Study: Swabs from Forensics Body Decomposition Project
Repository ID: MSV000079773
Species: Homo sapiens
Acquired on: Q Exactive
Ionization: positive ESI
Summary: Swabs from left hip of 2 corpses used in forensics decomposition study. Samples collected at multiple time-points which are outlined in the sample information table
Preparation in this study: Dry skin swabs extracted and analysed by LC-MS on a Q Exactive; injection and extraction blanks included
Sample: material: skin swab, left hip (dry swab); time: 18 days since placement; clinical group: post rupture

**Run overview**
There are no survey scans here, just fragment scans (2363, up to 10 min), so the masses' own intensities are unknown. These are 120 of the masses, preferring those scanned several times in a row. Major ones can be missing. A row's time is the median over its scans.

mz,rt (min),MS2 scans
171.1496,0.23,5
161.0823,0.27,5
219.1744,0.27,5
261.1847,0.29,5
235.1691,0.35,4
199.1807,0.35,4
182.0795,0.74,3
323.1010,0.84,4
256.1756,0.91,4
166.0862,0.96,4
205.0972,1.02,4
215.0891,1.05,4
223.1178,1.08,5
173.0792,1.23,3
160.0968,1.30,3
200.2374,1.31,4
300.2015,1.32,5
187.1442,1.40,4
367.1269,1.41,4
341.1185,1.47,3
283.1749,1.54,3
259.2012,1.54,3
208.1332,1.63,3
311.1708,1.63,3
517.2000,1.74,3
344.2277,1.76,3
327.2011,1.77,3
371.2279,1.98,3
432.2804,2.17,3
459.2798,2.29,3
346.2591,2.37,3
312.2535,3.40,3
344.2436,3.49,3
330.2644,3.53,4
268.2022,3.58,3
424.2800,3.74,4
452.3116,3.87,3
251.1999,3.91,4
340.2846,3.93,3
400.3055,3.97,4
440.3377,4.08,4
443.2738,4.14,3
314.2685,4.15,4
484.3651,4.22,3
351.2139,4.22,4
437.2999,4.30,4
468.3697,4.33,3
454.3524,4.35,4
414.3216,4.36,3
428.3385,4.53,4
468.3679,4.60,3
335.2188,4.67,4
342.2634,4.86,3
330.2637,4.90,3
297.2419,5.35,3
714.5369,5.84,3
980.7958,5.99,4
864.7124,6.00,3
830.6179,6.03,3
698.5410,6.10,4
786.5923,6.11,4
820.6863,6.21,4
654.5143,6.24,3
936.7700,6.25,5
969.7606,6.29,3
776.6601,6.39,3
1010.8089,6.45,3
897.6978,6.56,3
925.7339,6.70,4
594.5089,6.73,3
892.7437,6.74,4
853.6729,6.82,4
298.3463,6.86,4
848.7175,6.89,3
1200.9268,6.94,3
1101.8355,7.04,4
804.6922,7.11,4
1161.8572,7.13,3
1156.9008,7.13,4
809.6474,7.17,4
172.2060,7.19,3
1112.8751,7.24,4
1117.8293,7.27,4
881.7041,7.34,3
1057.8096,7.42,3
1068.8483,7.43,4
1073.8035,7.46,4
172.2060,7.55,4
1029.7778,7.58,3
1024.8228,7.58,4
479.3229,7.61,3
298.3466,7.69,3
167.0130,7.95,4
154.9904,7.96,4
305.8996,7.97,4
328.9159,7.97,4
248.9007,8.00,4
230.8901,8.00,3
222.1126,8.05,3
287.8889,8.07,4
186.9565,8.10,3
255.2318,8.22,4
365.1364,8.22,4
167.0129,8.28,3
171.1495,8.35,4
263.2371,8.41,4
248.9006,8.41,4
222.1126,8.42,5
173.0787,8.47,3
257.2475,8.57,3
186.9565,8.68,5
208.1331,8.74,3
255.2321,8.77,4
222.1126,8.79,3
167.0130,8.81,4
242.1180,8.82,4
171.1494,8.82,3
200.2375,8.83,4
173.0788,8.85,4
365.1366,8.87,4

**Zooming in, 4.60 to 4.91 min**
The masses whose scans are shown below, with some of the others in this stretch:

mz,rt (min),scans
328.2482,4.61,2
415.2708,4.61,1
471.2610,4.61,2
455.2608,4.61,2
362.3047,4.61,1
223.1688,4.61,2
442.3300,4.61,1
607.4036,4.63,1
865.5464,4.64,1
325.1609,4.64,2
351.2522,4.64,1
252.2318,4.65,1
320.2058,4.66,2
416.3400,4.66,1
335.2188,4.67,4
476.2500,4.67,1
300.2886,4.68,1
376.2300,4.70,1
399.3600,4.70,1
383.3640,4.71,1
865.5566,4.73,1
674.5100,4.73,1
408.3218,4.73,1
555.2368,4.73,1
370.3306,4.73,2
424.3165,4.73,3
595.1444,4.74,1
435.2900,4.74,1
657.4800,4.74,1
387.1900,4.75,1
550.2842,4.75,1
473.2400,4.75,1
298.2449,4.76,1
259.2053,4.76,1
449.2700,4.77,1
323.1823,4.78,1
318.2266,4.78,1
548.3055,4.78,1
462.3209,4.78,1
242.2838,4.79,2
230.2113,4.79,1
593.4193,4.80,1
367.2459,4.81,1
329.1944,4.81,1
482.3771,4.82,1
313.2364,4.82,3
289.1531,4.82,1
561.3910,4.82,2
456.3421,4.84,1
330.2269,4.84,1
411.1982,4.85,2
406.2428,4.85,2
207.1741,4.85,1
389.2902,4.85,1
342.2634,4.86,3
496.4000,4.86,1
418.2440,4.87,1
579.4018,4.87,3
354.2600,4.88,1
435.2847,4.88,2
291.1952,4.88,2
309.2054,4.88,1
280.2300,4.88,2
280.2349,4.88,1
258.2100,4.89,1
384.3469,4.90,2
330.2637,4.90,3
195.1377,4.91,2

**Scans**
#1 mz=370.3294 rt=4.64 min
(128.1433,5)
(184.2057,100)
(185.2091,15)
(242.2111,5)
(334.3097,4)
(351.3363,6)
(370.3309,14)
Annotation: Ion formula C22H44NO3+; adduct and structure open.
Fragment ions:
128.1433 C8H18N+
184.2057 C12H26N+ loss of C10H18O3
242.2111 C14H28NO2+ loss of C8H16O
334.3097 C22H40NO+ loss of 2 H2O
370.3309 C22H44NO3+ precursor

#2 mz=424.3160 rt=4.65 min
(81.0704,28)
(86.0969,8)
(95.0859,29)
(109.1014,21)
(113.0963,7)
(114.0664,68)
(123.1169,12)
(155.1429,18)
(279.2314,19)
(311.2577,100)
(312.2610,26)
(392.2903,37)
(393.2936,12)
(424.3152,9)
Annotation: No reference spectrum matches. Ranked ion formulas (unconfirmed): C23H42N3O4+ 0.51. The first would be C23H41N3O4 as [M+H]+. Under C23H42N3O4+: fragments: 392.2903 C22H38N3O3+, 311.2577 C19H35O3+, 279.2314 C18H31O2+, 155.1429 C10H19O+, 123.1169 C9H15+, 114.0664 C4H8N3O+, 113.0963 C7H13O+, 109.1014 C8H13+, 95.0859 C7H11+, 86.0969 C5H12N+, 81.0704 C6H9+. Precursor loses CH4O to 392.2903.

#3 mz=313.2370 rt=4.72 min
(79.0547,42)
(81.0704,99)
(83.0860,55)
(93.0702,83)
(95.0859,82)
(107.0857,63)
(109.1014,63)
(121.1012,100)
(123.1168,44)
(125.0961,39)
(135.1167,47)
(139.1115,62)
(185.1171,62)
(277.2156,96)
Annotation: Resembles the [M+H-H2O]+ spectrum of FA 18:2;O3 (m/z 311.2217); the precursor differs by +H2. Ion formula C18H33O4+. The scaffold is a hypothesis.
Fragment ions:
79.0547 C6H7+
81.0704 C6H9+
83.0860 C6H11+
93.0702 C7H9+
95.0859 C7H11+
107.0857 C8H11+
109.1014 C8H13+
121.1012 C9H13+ loss of C9H20O4
123.1168 C9H15+ loss of C9H18O4
125.0961 C8H13O+ loss of C10H20O3
135.1167 C10H15+ loss of C8H18O4
139.1115 C9H15O+ loss of C9H18O3
277.2156 C18H29O2+ loss of 2 H2O

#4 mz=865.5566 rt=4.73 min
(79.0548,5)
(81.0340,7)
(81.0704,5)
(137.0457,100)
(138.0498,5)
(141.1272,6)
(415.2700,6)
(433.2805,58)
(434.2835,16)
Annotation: Possibly a dimer of the ion at 433.2805. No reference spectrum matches. No confident formula. Small ions: 81.0340 C5H5O+, 79.0548 C6H7+.

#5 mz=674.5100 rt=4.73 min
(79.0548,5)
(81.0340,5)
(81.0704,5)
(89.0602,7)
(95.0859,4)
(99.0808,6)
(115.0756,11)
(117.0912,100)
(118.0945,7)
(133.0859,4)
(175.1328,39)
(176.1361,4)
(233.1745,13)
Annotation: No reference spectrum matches. Ranked ion formulas (unconfirmed): C37H73NO7P+ 0.81. The first would be C37H72NO7P as [M+H]+. Under C37H73NO7P+: peaks explained: 233.1745 C12H25O4+, 175.1328 C9H19O3+, 117.0912 C6H13O2+, 115.0756 C6H11O2+, 99.0808 C6H11O+, 95.0859 C7H11+, 81.0704 C6H9+, 81.0340 C5H5O+, 79.0548 C6H7+.

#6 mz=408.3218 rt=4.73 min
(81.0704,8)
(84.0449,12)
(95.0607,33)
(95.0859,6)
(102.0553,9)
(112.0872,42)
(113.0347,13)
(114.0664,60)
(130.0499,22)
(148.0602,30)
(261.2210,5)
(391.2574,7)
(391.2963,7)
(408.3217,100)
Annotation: Ion C23H42N3O3+, likely [M+H]+ of C23H41N3O3; structure open.
Fragment ions:
81.0704 C6H9+
84.0449 C4H6NO+
95.0607 C5H7N2+
95.0859 C7H11+
102.0553 C4H8NO2+
112.0872 C5H10N3+
113.0347 C4H5N2O2+
114.0664 C4H8N3O+
130.0499 C5H8NO3+
261.2210 C18H29O+ loss of C5H13N3O2
391.2963 C23H39N2O3+ loss of NH3
408.3217 C23H42N3O3+ precursor
Structure candidates for C23H41N3O3 [M+H]+, most likely first:
CCCCCCCCCCCCCCCCC(=O)NC(Cc1ncc[nH]1)C(=O)O, p=17%
2-(heptadecanoylamino)-3-(1H-imidazol-5-yl)propanoic acid, CCCCCCCCCCCCCCCCC(=O)NC(Cc1cnc[nH]1)C(=O)O (in silico), p=6%
not listed, p=77%

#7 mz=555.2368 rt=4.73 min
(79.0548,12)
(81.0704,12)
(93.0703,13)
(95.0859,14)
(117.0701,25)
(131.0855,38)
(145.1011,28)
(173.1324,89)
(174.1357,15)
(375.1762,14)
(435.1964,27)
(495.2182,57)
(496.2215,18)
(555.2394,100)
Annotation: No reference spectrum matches. No confident formula. Precursor loses C2H4O2 to 495.2182, C6H12O6 to 375.1762. Small ions: 173.1324 C13H17+, 145.1011 C11H13+, 131.0855 C10H11+, 117.0701 C9H9+, 95.0859 C7H11+, 93.0703 C7H9+, 81.0704 C6H9+, 79.0548 C6H7+.

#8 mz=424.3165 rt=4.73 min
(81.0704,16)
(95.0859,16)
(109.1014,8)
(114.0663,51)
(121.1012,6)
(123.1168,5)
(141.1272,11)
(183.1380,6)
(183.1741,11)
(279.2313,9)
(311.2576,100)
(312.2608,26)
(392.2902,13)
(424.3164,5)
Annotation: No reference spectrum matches. Ranked ion formulas (unconfirmed): C23H42N3O4+ 0.61. The first would be C23H41N3O4 as [M+H]+. Under C23H42N3O4+: assigned product ions: 392.2902 C22H38N3O3+, 311.2576 C19H35O3+, 279.2313 C18H31O2+, 183.1741 C12H23O+, 183.1380 C11H19O2+, 141.1272 C9H17O+, 123.1168 C9H15+, 121.1012 C9H13+, 114.0663 C4H8N3O+, 109.1014 C8H13+, 95.0859 C7H11+, 81.0704 C6H9+. Precursor loses CH4O to 392.2902.

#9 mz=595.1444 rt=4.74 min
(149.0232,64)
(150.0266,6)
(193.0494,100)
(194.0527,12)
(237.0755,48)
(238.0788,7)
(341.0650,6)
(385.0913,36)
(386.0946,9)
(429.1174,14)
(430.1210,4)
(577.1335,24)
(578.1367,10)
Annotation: [M+H]+ of C30H26O13; best candidate, uncertain: O=C(O)c1ccc(C(=O)OCCOC(=O)c2ccc(C(=O)OCCOC(=O)c3ccc(C(=O)OCCO)cc3)cc2)cc1.
Fragment ions:
149.0232 C8H5O3+
193.0494 C10H9O4+
237.0755 C12H13O5+
341.0650 C18H13O7+
385.0913 C20H17O8+
429.1174 C22H21O9+ loss of C8H6O4
577.1335 C30H25O12+ loss of H2O
Structure candidates for C30H26O13 [M+H]+, most likely first:
O=C(O)c1ccc(C(=O)OCCOC(=O)c2ccc(C(=O)OCCOC(=O)c3ccc(C(=O)OCCO)cc3)cc2)cc1, p=61%
not listed, p=39%

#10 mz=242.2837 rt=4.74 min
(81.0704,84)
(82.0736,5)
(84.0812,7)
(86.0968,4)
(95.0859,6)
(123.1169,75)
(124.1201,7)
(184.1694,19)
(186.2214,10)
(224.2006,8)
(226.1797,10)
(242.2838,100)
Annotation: Ion formula C16H36N+; adduct and structure open.

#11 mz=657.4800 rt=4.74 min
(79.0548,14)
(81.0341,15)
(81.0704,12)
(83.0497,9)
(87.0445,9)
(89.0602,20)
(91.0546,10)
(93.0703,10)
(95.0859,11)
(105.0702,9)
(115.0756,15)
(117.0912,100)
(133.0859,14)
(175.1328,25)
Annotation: Likely PPG (11), CC(O)COC(C)COC(C)COC(C)COC(C)COC(C)COC(C)COC(C)COC(C)COC(C)COC(C)CO (C33H68O12, [M+H]+).
Fragment ions:
79.0548 C6H7+
81.0341 C5H5O+
81.0704 C6H9+
83.0497 C5H7O+
87.0445 C4H7O2+
89.0602 C4H9O2+ (piece *COC(C)CO)
91.0546 C7H7+
93.0703 C7H9+
95.0859 C7H11+
105.0702 C8H9+
115.0756 C6H11O2+
117.0912 C6H13O2+
175.1328 C9H19O3+
Structure candidates for C33H68O12 [M+H]+, most likely first:
PPG (11), CC(O)COC(C)COC(C)COC(C)COC(C)COC(C)COC(C)COC(C)COC(C)COC(C)COC(C)CO, p=78%
not listed, p=22%

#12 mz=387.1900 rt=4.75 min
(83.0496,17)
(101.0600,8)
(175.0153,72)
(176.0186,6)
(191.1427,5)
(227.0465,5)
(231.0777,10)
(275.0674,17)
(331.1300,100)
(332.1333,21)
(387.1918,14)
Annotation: Best ion formula, uncertain: C21H27N2O5+. A better scan would help confirm this.
Fragment ions:
83.0496 C5H7O+
101.0600 C5H9O2+
191.1427 C13H19O+ loss of C8H8N2O4
227.0465 C12H7N2O3+ loss of C9H20O2
231.0777 C12H11N2O3+ loss of C9H16O2
275.0674 C13H11N2O5+ loss of C8H16
331.1300 C17H19N2O5+ loss of C4H8
387.1918 C21H27N2O5+ precursor

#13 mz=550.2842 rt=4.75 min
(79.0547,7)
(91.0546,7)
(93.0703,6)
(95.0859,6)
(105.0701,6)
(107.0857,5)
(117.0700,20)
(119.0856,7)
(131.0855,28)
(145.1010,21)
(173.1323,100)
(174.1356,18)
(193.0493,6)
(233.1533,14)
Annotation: Ion C25H44NO12+, likely [M+NH4]+ of C25H40O12; structure open.
Fragment ions:
79.0547 C6H7+
91.0546 C7H7+
93.0703 C7H9+
95.0859 C7H11+
105.0701 C8H9+
107.0857 C8H11+
117.0700 C9H9+
119.0856 C9H11+
131.0855 C10H11+
145.1010 C11H13+
173.1323 C13H17+
193.0493 C10H9O4+
233.1533 C15H21O2+

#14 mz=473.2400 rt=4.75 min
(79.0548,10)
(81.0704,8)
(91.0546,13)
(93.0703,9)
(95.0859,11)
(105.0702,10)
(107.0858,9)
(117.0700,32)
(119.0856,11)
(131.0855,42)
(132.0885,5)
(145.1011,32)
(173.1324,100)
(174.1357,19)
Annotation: Ion C23H37O10+, likely [M+H]+ of C23H36O10; structure open.
Fragment ions:
79.0548 C6H7+
81.0704 C6H9+
91.0546 C7H7+
93.0703 C7H9+
95.0859 C7H11+
105.0702 C8H9+
107.0858 C8H11+
117.0700 C9H9+
119.0856 C9H11+
131.0855 C10H11+
145.1011 C11H13+
173.1324 C13H17+
Structure candidates for C23H36O10 [M+H]+, most likely first:
C=CCC(CC(CC(CC(CC(C)OC(C)=O)OC(C)=O)OC(C)=O)OC(C)=O)OC(C)=O, p=11%
not listed, p=89%

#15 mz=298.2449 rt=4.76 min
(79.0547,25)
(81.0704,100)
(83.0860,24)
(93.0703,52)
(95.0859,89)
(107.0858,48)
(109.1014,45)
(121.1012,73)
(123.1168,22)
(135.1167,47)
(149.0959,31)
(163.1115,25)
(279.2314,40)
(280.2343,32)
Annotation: Best ion formula, uncertain: C18H33O3+. What was isolated is the M+1 isotope of that ion.

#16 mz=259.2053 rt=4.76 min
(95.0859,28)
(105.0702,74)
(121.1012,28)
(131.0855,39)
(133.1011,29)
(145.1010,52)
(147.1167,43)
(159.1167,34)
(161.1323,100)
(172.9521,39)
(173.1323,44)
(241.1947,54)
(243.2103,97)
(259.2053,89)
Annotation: Ion formula C18H27O+; adduct and structure open. Class: Fatty Acyls.
Fragment ions:
95.0859 C7H11+ loss of C11H16O
105.0702 C8H9+ loss of C10H18O
121.1012 C9H13+ loss of C9H14O
131.0855 C10H11+ loss of C8H16O
145.1010 C11H13+ loss of C7H14O
147.1167 C11H15+ loss of C7H12O
159.1167 C12H15+ loss of C6H12O
161.1323 C12H17+ loss of C6H10O
173.1323 C13H17+ loss of C5H10O
241.1947 C18H25+ loss of H2O
259.2053 C18H27O+ precursor

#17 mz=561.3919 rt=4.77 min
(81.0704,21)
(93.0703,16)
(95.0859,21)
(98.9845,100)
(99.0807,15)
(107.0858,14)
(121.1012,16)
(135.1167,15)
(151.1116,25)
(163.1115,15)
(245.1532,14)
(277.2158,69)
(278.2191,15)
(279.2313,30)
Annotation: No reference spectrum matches. Ranked ion formulas (unconfirmed): C30H58O7P+ 0.34. Small ions: 135.1167 C10H15+, 121.1012 C9H13+, 107.0858 C8H11+, 99.0807 C6H11O+, 95.0859 C7H11+, 93.0703 C7H9+, 81.0704 C6H9+.

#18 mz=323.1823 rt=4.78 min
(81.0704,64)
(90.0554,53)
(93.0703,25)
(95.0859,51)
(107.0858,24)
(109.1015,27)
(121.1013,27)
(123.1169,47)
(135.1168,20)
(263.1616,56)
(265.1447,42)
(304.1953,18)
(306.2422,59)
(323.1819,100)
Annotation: Ion C16H28NaO5+, likely [M+Na]+ of C16H28O5; structure open.
Fragment ions:
81.0704 C6H9+
93.0703 C7H9+
95.0859 C7H11+
107.0858 C8H11+
109.1015 C8H13+
121.1013 C9H13+
123.1169 C9H15+
135.1168 C10H15+ loss of C6H13NaO5
263.1616 C14H24NaO3+ loss of C2H4O2
323.1819 C16H28NaO5+ precursor

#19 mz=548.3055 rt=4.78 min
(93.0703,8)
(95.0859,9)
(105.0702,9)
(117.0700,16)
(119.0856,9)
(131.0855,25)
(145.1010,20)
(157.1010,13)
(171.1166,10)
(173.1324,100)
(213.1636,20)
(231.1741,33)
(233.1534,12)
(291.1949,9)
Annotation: Ion C26H46NO11+, likely [M+NH4]+ of C26H42O11; structure open.
Fragment ions:
93.0703 C7H9+
95.0859 C7H11+
105.0702 C8H9+
117.0700 C9H9+
119.0856 C9H11+
131.0855 C10H11+
145.1010 C11H13+
157.1010 C12H13+
171.1166 C13H15+
173.1324 C13H17+
213.1636 C16H21+
231.1741 C16H23O+
233.1534 C15H21O2+
291.1949 C18H27O3+

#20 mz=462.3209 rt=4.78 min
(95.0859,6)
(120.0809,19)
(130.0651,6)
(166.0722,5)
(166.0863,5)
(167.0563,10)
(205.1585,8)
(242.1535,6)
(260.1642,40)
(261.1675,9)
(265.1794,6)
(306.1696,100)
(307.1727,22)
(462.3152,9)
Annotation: Best ion formula, uncertain: C27H44NO5+. A better scan would help confirm this.
Fragment ions:
95.0859 C7H11+
120.0809 C8H10N+
130.0651 C9H8N+
166.0722 C5H12NO5+
166.0863 C9H12NO2+
205.1585 C14H21O+
242.1535 C16H20NO+
260.1642 C16H22NO2+
265.1794 C16H25O3+ loss of C11H19NO2
306.1696 C17H24NO4+ loss of C10H20O

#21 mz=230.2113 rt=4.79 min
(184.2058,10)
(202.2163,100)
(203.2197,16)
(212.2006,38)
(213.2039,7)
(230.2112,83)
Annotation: Ion C13H28NO2+, likely [M+H]+ of C13H27NO2; structure open.
Fragment ions:
184.2058 C12H26N+ loss of CH2O2
202.2163 C12H28NO+ loss of CO
212.2006 C13H26NO+ loss of H2O
230.2112 C13H28NO2+ precursor

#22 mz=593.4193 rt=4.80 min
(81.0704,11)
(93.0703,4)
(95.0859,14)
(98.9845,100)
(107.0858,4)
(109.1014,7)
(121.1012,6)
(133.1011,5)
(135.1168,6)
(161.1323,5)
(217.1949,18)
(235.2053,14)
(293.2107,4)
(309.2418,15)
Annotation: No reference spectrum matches. Ranked ion formulas (unconfirmed): C31H62O8P+ 0.18. Small ions: 135.1168 C10H15+, 121.1012 C9H13+, 109.1014 C8H13+, 95.0859 C7H11+, 81.0704 C6H9+.

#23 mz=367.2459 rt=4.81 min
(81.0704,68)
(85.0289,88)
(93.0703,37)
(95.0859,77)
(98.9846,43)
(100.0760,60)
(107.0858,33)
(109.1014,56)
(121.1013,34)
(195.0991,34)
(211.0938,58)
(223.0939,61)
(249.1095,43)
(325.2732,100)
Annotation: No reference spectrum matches. No confident formula. Small ions: 121.1013 C9H13+, 109.1014 C8H13+, 107.0858 C8H11+, 100.0760 C5H10NO+, 95.0859 C7H11+, 93.0703 C7H9+, 85.0289 C4H5O2+, 81.0704 C6H9+.

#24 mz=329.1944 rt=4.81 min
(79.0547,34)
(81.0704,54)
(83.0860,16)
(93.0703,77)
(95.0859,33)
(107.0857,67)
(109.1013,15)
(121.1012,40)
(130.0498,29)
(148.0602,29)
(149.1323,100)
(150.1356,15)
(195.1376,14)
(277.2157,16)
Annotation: Ion C17H29O6+, likely [M+H]+ of C17H28O6; structure open.
Fragment ions:
79.0547 C6H7+
81.0704 C6H9+
83.0860 C6H11+
93.0703 C7H9+
95.0859 C7H11+
107.0857 C8H11+
109.1013 C8H13+
121.1012 C9H13+
149.1323 C11H17+ loss of C6H12O6
195.1376 C12H19O2+ loss of C5H10O4

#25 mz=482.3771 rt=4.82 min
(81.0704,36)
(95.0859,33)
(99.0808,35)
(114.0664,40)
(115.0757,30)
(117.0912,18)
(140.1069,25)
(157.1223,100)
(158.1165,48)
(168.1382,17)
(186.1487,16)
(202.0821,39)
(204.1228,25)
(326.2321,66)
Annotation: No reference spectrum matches. No confident formula. Small ions: 117.0912 C6H13O2+, 115.0757 C6H11O2+, 114.0664 C4H8N3O+, 99.0808 C6H11O+, 95.0859 C7H11+, 81.0704 C6H9+.

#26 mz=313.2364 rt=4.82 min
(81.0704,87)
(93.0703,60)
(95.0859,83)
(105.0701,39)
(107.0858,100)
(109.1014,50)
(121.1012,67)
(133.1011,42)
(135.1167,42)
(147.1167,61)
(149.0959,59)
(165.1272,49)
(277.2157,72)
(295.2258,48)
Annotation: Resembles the [M+H-H2O]+ spectrum of FA 18:2;O3 (m/z 311.2217); the precursor differs by +H2. Ion formula C18H33O4+. Treat the relationship as a lead only.
Fragment ions:
81.0704 C6H9+
93.0703 C7H9+
95.0859 C7H11+
105.0701 C8H9+
107.0858 C8H11+
109.1014 C8H13+
121.1012 C9H13+ loss of C9H20O4
135.1167 C10H15+ loss of C8H18O4
147.1167 C11H15+
149.0959 C10H13O+
165.1272 C11H17O+ loss of C7H16O3
277.2157 C18H29O2+ loss of 2 H2O
295.2258 C18H31O3+ loss of H2O

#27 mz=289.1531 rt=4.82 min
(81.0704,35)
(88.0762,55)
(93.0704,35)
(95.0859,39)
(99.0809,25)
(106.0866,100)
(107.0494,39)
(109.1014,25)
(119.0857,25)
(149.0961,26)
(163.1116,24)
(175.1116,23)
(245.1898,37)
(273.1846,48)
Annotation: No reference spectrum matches. No confident formula. Small ions: 119.0857 C9H11+, 109.1014 C8H13+, 107.0494 C7H7O+, 106.0866 C4H12NO2+, 99.0809 C6H11O+, 95.0859 C7H11+, 93.0704 C7H9+, 88.0762 C4H10NO+, 81.0704 C6H9+.

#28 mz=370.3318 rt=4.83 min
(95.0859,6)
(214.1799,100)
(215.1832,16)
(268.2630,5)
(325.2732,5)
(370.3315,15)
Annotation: Ion C22H44NO3+, likely [M+H]+ of C22H43NO3; structure open.
Fragment ions:
95.0859 C7H11+
214.1799 C12H24NO2+ loss of C10H20O
268.2630 C17H34NO+ loss of C5H10O2
325.2732 C20H37O3+ loss of C2H7N
370.3315 C22H44NO3+ precursor

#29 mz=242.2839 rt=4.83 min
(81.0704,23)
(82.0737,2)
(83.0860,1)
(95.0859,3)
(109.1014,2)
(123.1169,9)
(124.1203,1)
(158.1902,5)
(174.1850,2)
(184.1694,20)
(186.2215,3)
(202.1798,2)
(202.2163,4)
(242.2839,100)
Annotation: Ion formula C16H36N+; adduct and structure open.

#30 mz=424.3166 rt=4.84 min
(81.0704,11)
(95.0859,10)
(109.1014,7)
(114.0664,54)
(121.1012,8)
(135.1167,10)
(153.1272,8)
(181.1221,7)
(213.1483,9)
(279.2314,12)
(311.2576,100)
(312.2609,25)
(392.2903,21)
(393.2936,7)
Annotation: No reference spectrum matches. Ranked ion formulas (unconfirmed): C23H42N3O4+ 0.54. The first would be C23H41N3O4 as [M+H]+. Under C23H42N3O4+: assigned product ions: 392.2903 C22H38N3O3+, 311.2576 C19H35O3+, 279.2314 C18H31O2+, 213.1483 C12H21O3+, 181.1221 C11H17O2+, 153.1272 C10H17O+, 135.1167 C10H15+, 121.1012 C9H13+, 114.0664 C4H8N3O+, 109.1014 C8H13+, 95.0859 C7H11+, 81.0704 C6H9+. Precursor loses CH4O to 392.2903.

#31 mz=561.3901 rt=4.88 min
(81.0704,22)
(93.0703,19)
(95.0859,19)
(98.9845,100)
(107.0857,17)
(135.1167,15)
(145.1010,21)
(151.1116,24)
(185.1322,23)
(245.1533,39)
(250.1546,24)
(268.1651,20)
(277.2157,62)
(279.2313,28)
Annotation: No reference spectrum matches. No confident formula. Small ions: 145.1010 C11H13+, 135.1167 C10H15+, 107.0857 C8H11+, 95.0859 C7H11+, 93.0703 C7H9+, 81.0704 C6H9+.

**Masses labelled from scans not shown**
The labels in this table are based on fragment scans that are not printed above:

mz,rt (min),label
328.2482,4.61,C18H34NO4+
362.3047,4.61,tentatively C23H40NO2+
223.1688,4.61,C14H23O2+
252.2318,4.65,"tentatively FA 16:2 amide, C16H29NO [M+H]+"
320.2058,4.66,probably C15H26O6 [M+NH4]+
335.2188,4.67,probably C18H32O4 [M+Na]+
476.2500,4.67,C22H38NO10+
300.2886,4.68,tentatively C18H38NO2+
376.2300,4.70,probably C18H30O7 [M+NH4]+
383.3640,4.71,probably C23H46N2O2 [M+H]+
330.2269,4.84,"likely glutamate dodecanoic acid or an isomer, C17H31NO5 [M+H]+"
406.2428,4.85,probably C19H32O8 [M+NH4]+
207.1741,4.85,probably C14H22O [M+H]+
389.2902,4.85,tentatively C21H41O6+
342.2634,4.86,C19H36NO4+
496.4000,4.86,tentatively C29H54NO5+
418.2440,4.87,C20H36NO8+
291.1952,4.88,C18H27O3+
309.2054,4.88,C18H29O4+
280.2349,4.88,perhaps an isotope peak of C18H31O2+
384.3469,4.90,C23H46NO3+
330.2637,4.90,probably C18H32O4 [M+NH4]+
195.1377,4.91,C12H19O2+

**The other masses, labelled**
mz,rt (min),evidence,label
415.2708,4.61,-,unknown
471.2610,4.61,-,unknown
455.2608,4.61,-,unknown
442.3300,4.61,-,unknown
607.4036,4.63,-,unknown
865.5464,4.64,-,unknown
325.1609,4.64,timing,probably [M+Na]+ of the molecule that gives 320.2058 (C15H26O6)
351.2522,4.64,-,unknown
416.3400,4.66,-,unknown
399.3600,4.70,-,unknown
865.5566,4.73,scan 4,unknown
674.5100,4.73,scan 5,unknown
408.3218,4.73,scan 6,probably C23H41N3O3 [M+H]+
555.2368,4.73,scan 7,unknown
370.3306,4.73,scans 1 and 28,probably C22H43NO3 [M+H]+
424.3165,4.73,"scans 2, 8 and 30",unknown
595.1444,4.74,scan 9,"tentatively O=C(O)c1ccc(C(=O)OCCOC(=O)c2ccc(C(=O)OCCOC(=O)c3ccc(C(=O)OCCO)cc3)cc2)cc1, C30H26O13 [M+H]+, usually a lab contaminant"
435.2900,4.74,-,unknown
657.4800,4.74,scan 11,"likely PPG (11), C33H68O12 [M+H]+, usually a lab contaminant"
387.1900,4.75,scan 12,tentatively C21H27N2O5+
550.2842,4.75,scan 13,probably C25H40O12 [M+NH4]+
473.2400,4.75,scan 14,probably C23H36O10 [M+H]+
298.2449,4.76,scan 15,perhaps an isotope peak of C18H33O3+
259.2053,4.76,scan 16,C18H27O+
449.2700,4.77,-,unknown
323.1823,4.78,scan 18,probably C16H28O5 [M+Na]+
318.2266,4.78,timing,probably [M+NH4]+ of the molecule that gives 323.1823 (C16H28O5)
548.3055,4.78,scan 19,probably C26H42O11 [M+NH4]+
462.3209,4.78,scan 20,tentatively C27H44NO5+
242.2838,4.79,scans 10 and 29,probably C16H36N+
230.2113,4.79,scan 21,probably C13H27NO2 [M+H]+
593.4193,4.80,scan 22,unknown
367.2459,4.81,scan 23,unknown
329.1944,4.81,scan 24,probably C17H28O6 [M+H]+
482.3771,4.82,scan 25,unknown
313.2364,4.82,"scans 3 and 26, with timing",probably [M+H]+ of the molecule that gives 330.2637 (C18H32O4)
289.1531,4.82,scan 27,unknown
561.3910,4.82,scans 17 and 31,unknown
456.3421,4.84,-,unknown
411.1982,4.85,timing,probably [M+Na]+ of the molecule that gives 406.2428 (C19H32O8)
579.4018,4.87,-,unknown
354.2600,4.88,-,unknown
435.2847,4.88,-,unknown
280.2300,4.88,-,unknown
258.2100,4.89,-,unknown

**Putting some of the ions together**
- At 4.66 min, 2 masses probably come from one molecule, C15H26O6: 320.2058 [M+NH4]+ and 325.1609 [M+Na]+.
- At 4.78 min, 2 masses probably come from one molecule, C16H28O5: 323.1823 [M+Na]+ and 318.2266 [M+NH4]+.
- At 4.85 min, 2 masses probably come from one molecule, C19H32O8: 406.2428 [M+NH4]+ and 411.1982 [M+Na]+.
- At 4.90 min, 2 masses probably come from one molecule, C18H32O4: 330.2637 [M+NH4]+ and 313.2364 [M+H]+.